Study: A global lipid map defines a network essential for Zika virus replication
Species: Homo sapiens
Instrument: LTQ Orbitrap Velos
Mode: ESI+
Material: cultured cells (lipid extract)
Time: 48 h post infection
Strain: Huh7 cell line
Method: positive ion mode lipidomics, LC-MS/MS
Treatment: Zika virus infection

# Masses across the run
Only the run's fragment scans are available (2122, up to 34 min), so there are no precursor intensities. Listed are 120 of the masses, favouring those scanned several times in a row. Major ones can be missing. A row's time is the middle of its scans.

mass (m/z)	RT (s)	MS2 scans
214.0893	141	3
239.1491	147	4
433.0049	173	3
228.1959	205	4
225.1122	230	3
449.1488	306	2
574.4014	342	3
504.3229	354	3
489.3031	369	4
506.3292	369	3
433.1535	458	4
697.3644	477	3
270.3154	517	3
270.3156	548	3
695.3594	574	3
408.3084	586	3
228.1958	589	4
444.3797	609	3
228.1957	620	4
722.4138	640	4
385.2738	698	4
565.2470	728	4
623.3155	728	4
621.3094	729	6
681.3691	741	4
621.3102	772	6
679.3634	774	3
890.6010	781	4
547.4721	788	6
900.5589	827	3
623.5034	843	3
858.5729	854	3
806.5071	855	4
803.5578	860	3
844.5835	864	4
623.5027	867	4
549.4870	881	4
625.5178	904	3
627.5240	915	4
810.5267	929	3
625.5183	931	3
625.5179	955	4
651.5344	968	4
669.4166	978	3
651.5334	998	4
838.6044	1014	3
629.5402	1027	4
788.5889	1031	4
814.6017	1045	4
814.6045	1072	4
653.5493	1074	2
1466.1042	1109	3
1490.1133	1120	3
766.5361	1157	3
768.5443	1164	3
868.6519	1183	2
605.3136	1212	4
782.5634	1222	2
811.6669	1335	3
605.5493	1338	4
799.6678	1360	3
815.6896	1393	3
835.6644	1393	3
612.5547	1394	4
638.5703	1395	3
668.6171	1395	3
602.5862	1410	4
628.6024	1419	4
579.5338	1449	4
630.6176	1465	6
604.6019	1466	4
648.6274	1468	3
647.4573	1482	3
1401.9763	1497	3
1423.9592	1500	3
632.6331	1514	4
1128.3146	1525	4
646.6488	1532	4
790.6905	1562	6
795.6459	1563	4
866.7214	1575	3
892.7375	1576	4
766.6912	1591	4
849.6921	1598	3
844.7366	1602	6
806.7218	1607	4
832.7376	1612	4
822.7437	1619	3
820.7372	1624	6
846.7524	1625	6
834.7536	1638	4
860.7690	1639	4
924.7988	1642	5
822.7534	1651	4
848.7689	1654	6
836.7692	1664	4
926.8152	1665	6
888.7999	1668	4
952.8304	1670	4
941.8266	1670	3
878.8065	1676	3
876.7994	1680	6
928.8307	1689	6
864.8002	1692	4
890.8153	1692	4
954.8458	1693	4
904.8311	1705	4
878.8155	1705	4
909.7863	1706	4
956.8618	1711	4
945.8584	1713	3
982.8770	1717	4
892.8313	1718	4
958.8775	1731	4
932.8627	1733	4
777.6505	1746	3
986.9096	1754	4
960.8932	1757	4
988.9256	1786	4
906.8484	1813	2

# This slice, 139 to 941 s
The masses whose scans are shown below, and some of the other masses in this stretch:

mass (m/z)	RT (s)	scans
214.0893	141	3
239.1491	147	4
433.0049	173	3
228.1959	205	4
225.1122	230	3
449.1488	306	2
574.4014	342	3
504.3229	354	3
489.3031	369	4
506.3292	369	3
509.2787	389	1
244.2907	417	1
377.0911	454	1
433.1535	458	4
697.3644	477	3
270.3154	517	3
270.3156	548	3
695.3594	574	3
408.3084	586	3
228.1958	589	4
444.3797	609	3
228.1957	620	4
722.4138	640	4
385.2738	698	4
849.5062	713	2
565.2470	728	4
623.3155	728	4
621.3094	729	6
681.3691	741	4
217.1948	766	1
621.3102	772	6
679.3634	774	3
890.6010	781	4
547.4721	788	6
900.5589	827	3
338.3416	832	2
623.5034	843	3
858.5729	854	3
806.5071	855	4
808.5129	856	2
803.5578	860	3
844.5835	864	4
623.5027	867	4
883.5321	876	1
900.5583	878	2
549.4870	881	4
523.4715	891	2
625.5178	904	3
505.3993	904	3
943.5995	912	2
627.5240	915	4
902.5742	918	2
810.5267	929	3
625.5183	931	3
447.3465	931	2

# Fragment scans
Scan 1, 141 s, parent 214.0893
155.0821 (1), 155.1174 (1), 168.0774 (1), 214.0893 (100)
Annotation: Ion formula probably C10H16NO2S+.

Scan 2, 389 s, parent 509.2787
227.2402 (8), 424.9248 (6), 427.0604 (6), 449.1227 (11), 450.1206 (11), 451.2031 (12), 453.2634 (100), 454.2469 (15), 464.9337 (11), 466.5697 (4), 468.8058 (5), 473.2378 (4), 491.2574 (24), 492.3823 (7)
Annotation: Composition C29H43NaO4P+; not identified further. Another ion of the same compound would help confirm this.

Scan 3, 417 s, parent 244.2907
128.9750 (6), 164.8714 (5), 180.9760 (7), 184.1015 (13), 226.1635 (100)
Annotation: Ion formula probably C16H36N+. The selected precursor is its M+2 isotope peak.

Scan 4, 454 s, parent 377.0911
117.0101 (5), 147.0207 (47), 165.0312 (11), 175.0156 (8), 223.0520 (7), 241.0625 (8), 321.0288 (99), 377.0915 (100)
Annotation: Reads as metal adduct ion. (p = 0.66)

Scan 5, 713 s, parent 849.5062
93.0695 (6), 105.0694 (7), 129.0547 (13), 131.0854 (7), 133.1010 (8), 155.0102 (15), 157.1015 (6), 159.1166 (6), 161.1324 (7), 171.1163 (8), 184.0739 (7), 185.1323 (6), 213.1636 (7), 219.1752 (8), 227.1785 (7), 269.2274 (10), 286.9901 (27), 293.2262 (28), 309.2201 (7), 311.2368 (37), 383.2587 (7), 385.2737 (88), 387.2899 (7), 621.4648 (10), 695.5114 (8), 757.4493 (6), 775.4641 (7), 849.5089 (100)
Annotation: Small ions: 171.1163 C13H15+, 161.1324 C12H17+, 159.1166 C12H15+, 157.1015 C12H13+, 133.1010 C10H13+, 131.0854 C10H11+, 129.0547 C6H9O3+, 105.0694 C8H9+, 93.0695 C7H9+. No confident formula. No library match.

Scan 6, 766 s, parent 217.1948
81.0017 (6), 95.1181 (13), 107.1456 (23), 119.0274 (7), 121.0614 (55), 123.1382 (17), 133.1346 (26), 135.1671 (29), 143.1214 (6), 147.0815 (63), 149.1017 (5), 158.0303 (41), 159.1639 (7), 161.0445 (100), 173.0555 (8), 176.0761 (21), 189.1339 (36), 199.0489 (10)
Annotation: No confident formula. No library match.

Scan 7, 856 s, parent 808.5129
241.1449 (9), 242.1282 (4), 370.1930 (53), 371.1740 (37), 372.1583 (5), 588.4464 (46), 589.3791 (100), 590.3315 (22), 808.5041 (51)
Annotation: Ion formula probably C48H69N3NaO6+. The selected precursor is its M+2 isotope peak. (p = 0.67)

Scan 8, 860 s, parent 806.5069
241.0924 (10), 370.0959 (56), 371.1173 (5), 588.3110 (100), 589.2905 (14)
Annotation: Ion formula probably C48H69N3NaO6+. This scan alone may not settle the call.

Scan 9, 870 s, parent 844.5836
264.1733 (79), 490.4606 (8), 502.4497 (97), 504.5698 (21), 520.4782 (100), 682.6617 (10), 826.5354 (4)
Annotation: Tentatively the lipid PE 44:8 (C49H82NO8P, [M+H]+). This scan alone may not settle the call. (p = 0.66).
Peak assignments: 264.1733: C12H27NO3P+; 490.4606: C32H60NO2+

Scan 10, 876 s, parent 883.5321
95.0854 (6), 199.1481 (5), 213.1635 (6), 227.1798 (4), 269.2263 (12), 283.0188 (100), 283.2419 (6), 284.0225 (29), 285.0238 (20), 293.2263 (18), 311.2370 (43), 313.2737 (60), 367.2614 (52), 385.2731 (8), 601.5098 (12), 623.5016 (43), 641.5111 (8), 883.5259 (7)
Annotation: Composition C47H80O13P+; not identified further. (p = 0.91).
Peak assignments: 95.0854: C7H11+; 199.1481: C15H19+; 213.1635: C16H21+; 227.1798: C17H23+; 269.2263: C20H29+; 283.2419: C21H31+; 293.2263: C22H29+; 311.2370: C22H31O+; 313.2737: C19H37O3+; 367.2614: C18H40O5P+; 385.2731: C25H37O3+; 883.5259: C47H80O13P+ precursor

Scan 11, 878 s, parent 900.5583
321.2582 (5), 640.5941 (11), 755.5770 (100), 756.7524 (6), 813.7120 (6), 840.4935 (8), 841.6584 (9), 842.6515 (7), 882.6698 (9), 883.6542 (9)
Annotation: Ion formula probably C47H83NO13P+.

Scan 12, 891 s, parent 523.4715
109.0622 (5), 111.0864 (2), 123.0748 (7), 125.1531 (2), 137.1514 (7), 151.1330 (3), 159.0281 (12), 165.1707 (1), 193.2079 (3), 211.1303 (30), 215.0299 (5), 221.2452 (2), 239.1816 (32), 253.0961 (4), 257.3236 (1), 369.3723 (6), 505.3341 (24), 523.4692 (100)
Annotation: Composition C33H63O4+; not identified further. This scan alone may not settle the call.

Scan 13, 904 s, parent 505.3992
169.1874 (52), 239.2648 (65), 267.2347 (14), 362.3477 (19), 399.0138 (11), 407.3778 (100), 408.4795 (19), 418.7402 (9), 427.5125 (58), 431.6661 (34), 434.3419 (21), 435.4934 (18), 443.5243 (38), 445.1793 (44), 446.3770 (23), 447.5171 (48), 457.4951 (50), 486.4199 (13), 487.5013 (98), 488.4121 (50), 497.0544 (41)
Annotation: Ion formula probably C30H53N2O4+. This scan alone may not settle the call. Some main peaks are unassigned, so the spectrum may be mixed.

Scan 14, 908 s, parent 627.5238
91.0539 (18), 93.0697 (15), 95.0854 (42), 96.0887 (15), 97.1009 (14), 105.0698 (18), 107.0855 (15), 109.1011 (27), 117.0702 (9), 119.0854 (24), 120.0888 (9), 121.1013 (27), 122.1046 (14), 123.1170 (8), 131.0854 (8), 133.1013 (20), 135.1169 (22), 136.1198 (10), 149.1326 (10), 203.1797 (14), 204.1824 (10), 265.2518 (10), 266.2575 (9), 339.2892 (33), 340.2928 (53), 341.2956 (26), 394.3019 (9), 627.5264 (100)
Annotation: Ion formula probably C41H69O4+. The selected precursor is its M+2 isotope peak. (p = 0.51)

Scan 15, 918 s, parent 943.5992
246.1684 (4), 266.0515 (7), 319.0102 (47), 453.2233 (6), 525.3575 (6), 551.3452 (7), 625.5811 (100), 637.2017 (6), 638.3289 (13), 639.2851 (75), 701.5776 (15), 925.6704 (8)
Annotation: Ion formula probably C49H88N2O13P+. Another ion of the same compound would help confirm this. (p = 0.58).
Peak assignments: 266.0515: C8H12NO9+; 319.0102: C13H8N2O6P+; 525.3575: C33H49O5+; 551.3452: C26H52N2O8P+; 638.3289: C29H53NO12P+

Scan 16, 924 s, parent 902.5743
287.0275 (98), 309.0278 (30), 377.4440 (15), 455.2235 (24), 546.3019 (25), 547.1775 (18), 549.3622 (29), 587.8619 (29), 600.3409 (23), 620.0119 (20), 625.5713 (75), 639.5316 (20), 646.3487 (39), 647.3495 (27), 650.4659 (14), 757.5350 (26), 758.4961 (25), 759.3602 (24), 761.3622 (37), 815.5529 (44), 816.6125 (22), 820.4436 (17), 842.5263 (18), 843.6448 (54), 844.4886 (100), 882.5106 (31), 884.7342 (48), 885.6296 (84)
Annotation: Ion formula probably C47H85NO13P+.

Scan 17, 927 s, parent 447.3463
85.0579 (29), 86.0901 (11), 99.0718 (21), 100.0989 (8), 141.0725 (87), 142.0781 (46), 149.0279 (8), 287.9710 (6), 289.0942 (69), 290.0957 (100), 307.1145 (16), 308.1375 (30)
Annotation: Ion formula probably C28H47O4+. This scan alone may not settle the call. Some main peaks are unassigned, so the spectrum may be mixed.

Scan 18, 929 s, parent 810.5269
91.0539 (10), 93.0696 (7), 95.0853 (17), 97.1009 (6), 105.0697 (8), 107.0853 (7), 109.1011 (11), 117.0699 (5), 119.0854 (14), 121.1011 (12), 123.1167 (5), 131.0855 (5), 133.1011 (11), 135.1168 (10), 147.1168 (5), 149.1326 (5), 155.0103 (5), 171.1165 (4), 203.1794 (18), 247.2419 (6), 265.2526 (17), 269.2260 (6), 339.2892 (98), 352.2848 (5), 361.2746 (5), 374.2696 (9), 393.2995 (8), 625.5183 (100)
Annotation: PS 38:5, C44H76NO10P, [M+H]+; phosphatidylserine by its class-specific fragments.
Peak assignments: 91.0539: C7H7+; 93.0696: C7H9+; 95.0853: C7H11+; 97.1009: C7H13+; 105.0697: C8H9+; 107.0853: C8H11+; 109.1011: C8H13+; 117.0699: C9H9+; 119.0854: C9H11+; 121.1011: C9H13+; 123.1167: C9H15+; 131.0855: C10H11+; 133.1011: C10H13+; 135.1168: C10H15+; 147.1168: C11H15+; 149.1326: C11H17+; 155.0103: C3H8O5P+; 171.1165: C13H15+; 203.1794: C15H23+; 247.2419: C18H31+; 265.2526: C18H33O+; 269.2260: C20H29+; 339.2892: C21H39O3+; 352.2848: C21H38NO3+; 361.2746: C23H37O3+; 374.2696: C23H36NO3+; 393.2995: C24H41O4+

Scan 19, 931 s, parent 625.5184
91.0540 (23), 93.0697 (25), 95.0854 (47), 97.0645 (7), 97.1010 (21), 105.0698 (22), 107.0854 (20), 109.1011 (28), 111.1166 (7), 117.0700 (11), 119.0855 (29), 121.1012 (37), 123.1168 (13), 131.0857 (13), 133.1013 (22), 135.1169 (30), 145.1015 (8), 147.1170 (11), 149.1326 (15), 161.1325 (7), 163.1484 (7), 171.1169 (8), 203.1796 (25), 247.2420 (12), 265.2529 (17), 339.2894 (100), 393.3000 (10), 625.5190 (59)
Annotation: Composition C41H69O4+; not identified further. (p = 0.98).
Peak assignments: 91.0540: C7H7+; 93.0697: C7H9+; 95.0854: C7H11+; 97.0645: C6H9O+; 97.1010: C7H13+; 105.0698: C8H9+; 107.0854: C8H11+; 109.1011: C8H13+; 111.1166: C8H15+; 117.0700: C9H9+; 119.0855: C9H11+; 121.1012: C9H13+; 123.1168: C9H15+; 131.0857: C10H11+; 133.1013: C10H13+; 135.1169: C10H15+; 145.1015: C11H13+; 147.1170: C11H15+; 149.1326: C11H17+; 161.1325: C12H17+; 163.1484: C12H19+; 171.1169: C13H15+; 203.1796: C15H23+; 247.2420: C18H31+; 265.2529: C18H33O+; 339.2894: C21H39O3+; 393.3000: C24H41O4+; 625.5190: C41H69O4+ precursor

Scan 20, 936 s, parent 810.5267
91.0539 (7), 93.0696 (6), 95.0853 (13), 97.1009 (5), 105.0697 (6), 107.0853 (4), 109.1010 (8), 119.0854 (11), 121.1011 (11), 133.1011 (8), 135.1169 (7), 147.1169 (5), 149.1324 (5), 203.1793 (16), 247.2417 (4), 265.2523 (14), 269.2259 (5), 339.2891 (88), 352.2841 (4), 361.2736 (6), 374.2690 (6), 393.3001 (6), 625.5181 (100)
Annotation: [M+H]+ of PS 38:5, C44H76NO10P (rule-based lipid annotation). Sum composition; the individual chains are not resolved.
Peak assignments: 91.0539: C7H7+; 93.0696: C7H9+; 95.0853: C7H11+; 97.1009: C7H13+; 105.0697: C8H9+; 107.0853: C8H11+; 109.1010: C8H13+; 119.0854: C9H11+; 121.1011: C9H13+; 133.1011: C10H13+; 135.1169: C10H15+; 147.1169: C11H15+; 149.1324: C11H17+; 203.1793: C15H23+; 247.2417: C18H31+; 265.2523: C18H33O+; 269.2259: C20H29+; 339.2891: C21H39O3+; 352.2841: C21H38NO3+; 361.2736: C23H37O3+; 374.2690: C23H36NO3+; 393.3001: C24H41O4+

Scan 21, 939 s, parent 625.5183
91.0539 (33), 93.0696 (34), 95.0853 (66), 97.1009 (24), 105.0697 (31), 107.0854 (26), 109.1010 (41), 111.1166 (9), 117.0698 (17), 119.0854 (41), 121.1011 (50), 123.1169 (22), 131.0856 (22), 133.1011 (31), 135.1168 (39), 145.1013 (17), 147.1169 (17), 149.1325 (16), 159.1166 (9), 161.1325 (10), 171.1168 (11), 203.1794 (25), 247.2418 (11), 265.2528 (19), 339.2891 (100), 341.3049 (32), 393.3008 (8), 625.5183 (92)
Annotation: Composition C41H69O4+; not identified further. (p = 0.98). Likely class: Glycerolipids.
Peak assignments: 91.0539: C7H7+; 93.0696: C7H9+; 95.0853: C7H11+; 97.1009: C7H13+; 105.0697: C8H9+; 107.0854: C8H11+; 109.1010: C8H13+; 111.1166: C8H15+; 117.0698: C9H9+; 119.0854: C9H11+; 121.1011: C9H13+; 123.1169: C9H15+; 131.0856: C10H11+; 133.1011: C10H13+; 135.1168: C10H15+; 145.1013: C11H13+; 147.1169: C11H15+; 149.1325: C11H17+; 159.1166: C12H15+; 161.1325: C12H17+; 171.1168: C13H15+; 203.1794: C15H23+; 247.2418: C18H31+; 265.2528: C18H33O+; 339.2891: C21H39O3+; 341.3049: C21H41O3+; 393.3008: C24H41O4+; 625.5183: C41H69O4+ precursor

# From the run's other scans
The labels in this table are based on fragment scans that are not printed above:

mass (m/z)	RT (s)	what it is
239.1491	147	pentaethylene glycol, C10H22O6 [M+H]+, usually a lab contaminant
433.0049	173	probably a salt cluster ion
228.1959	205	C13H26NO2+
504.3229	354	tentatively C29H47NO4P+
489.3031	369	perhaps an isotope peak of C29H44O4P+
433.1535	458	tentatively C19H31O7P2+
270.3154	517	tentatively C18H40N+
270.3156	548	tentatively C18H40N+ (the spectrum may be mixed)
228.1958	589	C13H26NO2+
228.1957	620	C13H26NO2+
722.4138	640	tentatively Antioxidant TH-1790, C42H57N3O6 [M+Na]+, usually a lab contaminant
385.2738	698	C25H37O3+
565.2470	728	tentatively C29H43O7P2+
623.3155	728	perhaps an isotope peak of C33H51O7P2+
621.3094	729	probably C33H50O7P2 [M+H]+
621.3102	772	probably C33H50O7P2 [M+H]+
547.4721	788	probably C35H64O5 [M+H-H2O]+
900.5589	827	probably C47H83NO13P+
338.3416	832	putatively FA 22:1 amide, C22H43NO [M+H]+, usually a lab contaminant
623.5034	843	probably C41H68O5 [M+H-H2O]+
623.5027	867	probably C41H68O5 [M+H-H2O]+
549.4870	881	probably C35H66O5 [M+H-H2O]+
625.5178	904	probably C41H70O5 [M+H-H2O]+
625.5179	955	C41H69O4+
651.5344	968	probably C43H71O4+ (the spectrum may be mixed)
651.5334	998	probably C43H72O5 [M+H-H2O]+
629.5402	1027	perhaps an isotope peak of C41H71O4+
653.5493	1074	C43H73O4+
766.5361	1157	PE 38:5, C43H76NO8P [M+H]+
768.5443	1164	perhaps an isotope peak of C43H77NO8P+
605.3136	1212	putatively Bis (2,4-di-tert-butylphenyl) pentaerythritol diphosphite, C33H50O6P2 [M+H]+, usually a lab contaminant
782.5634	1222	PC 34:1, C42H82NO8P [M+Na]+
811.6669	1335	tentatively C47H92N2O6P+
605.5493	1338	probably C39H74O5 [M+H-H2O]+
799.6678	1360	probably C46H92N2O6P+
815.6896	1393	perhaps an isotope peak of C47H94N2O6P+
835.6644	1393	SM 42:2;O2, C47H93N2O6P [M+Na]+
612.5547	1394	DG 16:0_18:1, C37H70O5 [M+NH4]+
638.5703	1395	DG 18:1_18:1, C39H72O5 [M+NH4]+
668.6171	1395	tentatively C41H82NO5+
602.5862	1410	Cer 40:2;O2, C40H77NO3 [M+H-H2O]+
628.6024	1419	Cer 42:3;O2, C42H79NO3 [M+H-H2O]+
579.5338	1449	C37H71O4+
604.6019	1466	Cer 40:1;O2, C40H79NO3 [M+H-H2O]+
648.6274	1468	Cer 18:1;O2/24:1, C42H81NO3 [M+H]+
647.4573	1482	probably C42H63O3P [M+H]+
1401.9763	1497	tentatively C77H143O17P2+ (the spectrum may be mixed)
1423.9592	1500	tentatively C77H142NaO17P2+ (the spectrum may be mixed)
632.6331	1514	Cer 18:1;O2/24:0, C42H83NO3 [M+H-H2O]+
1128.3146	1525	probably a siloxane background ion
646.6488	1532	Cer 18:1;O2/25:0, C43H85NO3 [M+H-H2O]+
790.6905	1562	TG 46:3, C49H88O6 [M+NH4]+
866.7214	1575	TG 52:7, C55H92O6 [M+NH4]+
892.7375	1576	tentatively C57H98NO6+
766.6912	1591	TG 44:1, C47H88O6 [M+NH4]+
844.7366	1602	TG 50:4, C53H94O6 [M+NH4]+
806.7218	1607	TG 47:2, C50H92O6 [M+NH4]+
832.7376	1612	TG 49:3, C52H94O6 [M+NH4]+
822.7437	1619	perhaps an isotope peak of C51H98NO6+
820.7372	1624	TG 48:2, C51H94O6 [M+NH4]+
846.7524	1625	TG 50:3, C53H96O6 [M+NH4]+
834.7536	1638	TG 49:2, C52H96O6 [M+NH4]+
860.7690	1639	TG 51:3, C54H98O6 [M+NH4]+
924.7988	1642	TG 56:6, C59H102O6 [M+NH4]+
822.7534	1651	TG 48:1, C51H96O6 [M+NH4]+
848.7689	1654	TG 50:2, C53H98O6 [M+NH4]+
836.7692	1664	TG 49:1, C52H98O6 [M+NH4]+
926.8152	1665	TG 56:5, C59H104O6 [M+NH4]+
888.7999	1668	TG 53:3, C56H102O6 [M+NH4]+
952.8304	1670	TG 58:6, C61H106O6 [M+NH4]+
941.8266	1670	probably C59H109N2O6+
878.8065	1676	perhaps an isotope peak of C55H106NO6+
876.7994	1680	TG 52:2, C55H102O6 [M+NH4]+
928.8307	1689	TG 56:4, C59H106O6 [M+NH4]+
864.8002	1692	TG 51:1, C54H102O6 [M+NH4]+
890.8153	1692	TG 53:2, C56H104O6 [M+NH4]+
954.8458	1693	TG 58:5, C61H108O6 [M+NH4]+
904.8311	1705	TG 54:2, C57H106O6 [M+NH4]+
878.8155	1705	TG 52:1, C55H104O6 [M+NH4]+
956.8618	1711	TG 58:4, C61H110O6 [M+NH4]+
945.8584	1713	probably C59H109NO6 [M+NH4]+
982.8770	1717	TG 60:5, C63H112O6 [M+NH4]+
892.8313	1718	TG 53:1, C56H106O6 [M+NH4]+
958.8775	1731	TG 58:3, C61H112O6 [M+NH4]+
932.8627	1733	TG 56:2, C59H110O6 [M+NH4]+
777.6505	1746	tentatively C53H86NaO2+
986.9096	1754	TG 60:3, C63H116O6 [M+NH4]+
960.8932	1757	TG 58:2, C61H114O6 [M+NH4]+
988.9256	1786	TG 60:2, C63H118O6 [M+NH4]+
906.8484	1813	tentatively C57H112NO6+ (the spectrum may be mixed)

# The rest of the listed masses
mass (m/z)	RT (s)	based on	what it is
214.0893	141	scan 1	tentatively C10H16NO2S+
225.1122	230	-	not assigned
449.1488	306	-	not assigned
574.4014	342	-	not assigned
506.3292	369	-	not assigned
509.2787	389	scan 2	probably C29H43NaO4P+
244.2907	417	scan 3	perhaps an isotope peak of C16H36N+
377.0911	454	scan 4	probably a metal adduct ion
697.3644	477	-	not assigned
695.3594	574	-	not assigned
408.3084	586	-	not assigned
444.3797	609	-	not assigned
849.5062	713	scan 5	not assigned
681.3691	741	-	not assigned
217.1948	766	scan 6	not assigned
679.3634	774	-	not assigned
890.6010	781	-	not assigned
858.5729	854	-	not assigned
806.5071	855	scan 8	tentatively C48H69N3NaO6+
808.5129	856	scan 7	perhaps an isotope peak of C48H69N3NaO6+
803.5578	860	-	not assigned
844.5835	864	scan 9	tentatively PE 44:8, C49H82NO8P [M+H]+
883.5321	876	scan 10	C47H80O13P+
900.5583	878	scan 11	tentatively C47H83NO13P+
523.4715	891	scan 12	probably C33H63O4+
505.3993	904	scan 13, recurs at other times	tentatively C30H53N2O4+ (the spectrum may be mixed) (perhaps background, or a peak's tail)
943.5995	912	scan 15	tentatively C49H88N2O13P+
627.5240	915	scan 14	perhaps an isotope peak of C41H69O4+
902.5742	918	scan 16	tentatively C47H85NO13P+
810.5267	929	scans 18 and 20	PS 38:5, C44H76NO10P [M+H]+
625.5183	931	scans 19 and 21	C41H69O4+
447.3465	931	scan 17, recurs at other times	tentatively C28H47O4+ (the spectrum may be mixed) (perhaps background, or a peak's tail)
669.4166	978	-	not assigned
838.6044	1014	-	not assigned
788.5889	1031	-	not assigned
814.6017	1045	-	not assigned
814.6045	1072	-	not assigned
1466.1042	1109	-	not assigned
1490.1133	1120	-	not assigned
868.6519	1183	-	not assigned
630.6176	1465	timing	probably [M+H-H2O]+ of the molecule that gives 648.6274 (Cer 18:1;O2/24:1)
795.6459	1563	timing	probably [M+Na]+ of the molecule that gives 790.6905 (TG 46:3)
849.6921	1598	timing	probably [M+Na]+ of the molecule that gives 844.7366 (TG 50:4)
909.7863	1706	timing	probably [M+Na]+ of the molecule that gives 904.8311 (TG 54:2)

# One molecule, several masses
- At 1468 s, 2 masses probably come from one molecule, Cer 18:1;O2/24:1 (C42H81NO3): 648.6274 [M+H]+ and 630.6176 [M+H-H2O]+.
- At 1562 s, 2 masses probably come from one molecule, TG 46:3 (C49H88O6): 790.6905 [M+NH4]+ and 795.6459 [M+Na]+.
- At 1602 s, 2 masses probably come from one molecule, TG 50:4 (C53H94O6): 844.7366 [M+NH4]+ and 849.6921 [M+Na]+.
- At 1705 s, 2 masses probably come from one molecule, TG 54:2 (C57H106O6): 904.8311 [M+NH4]+ and 909.7863 [M+Na]+.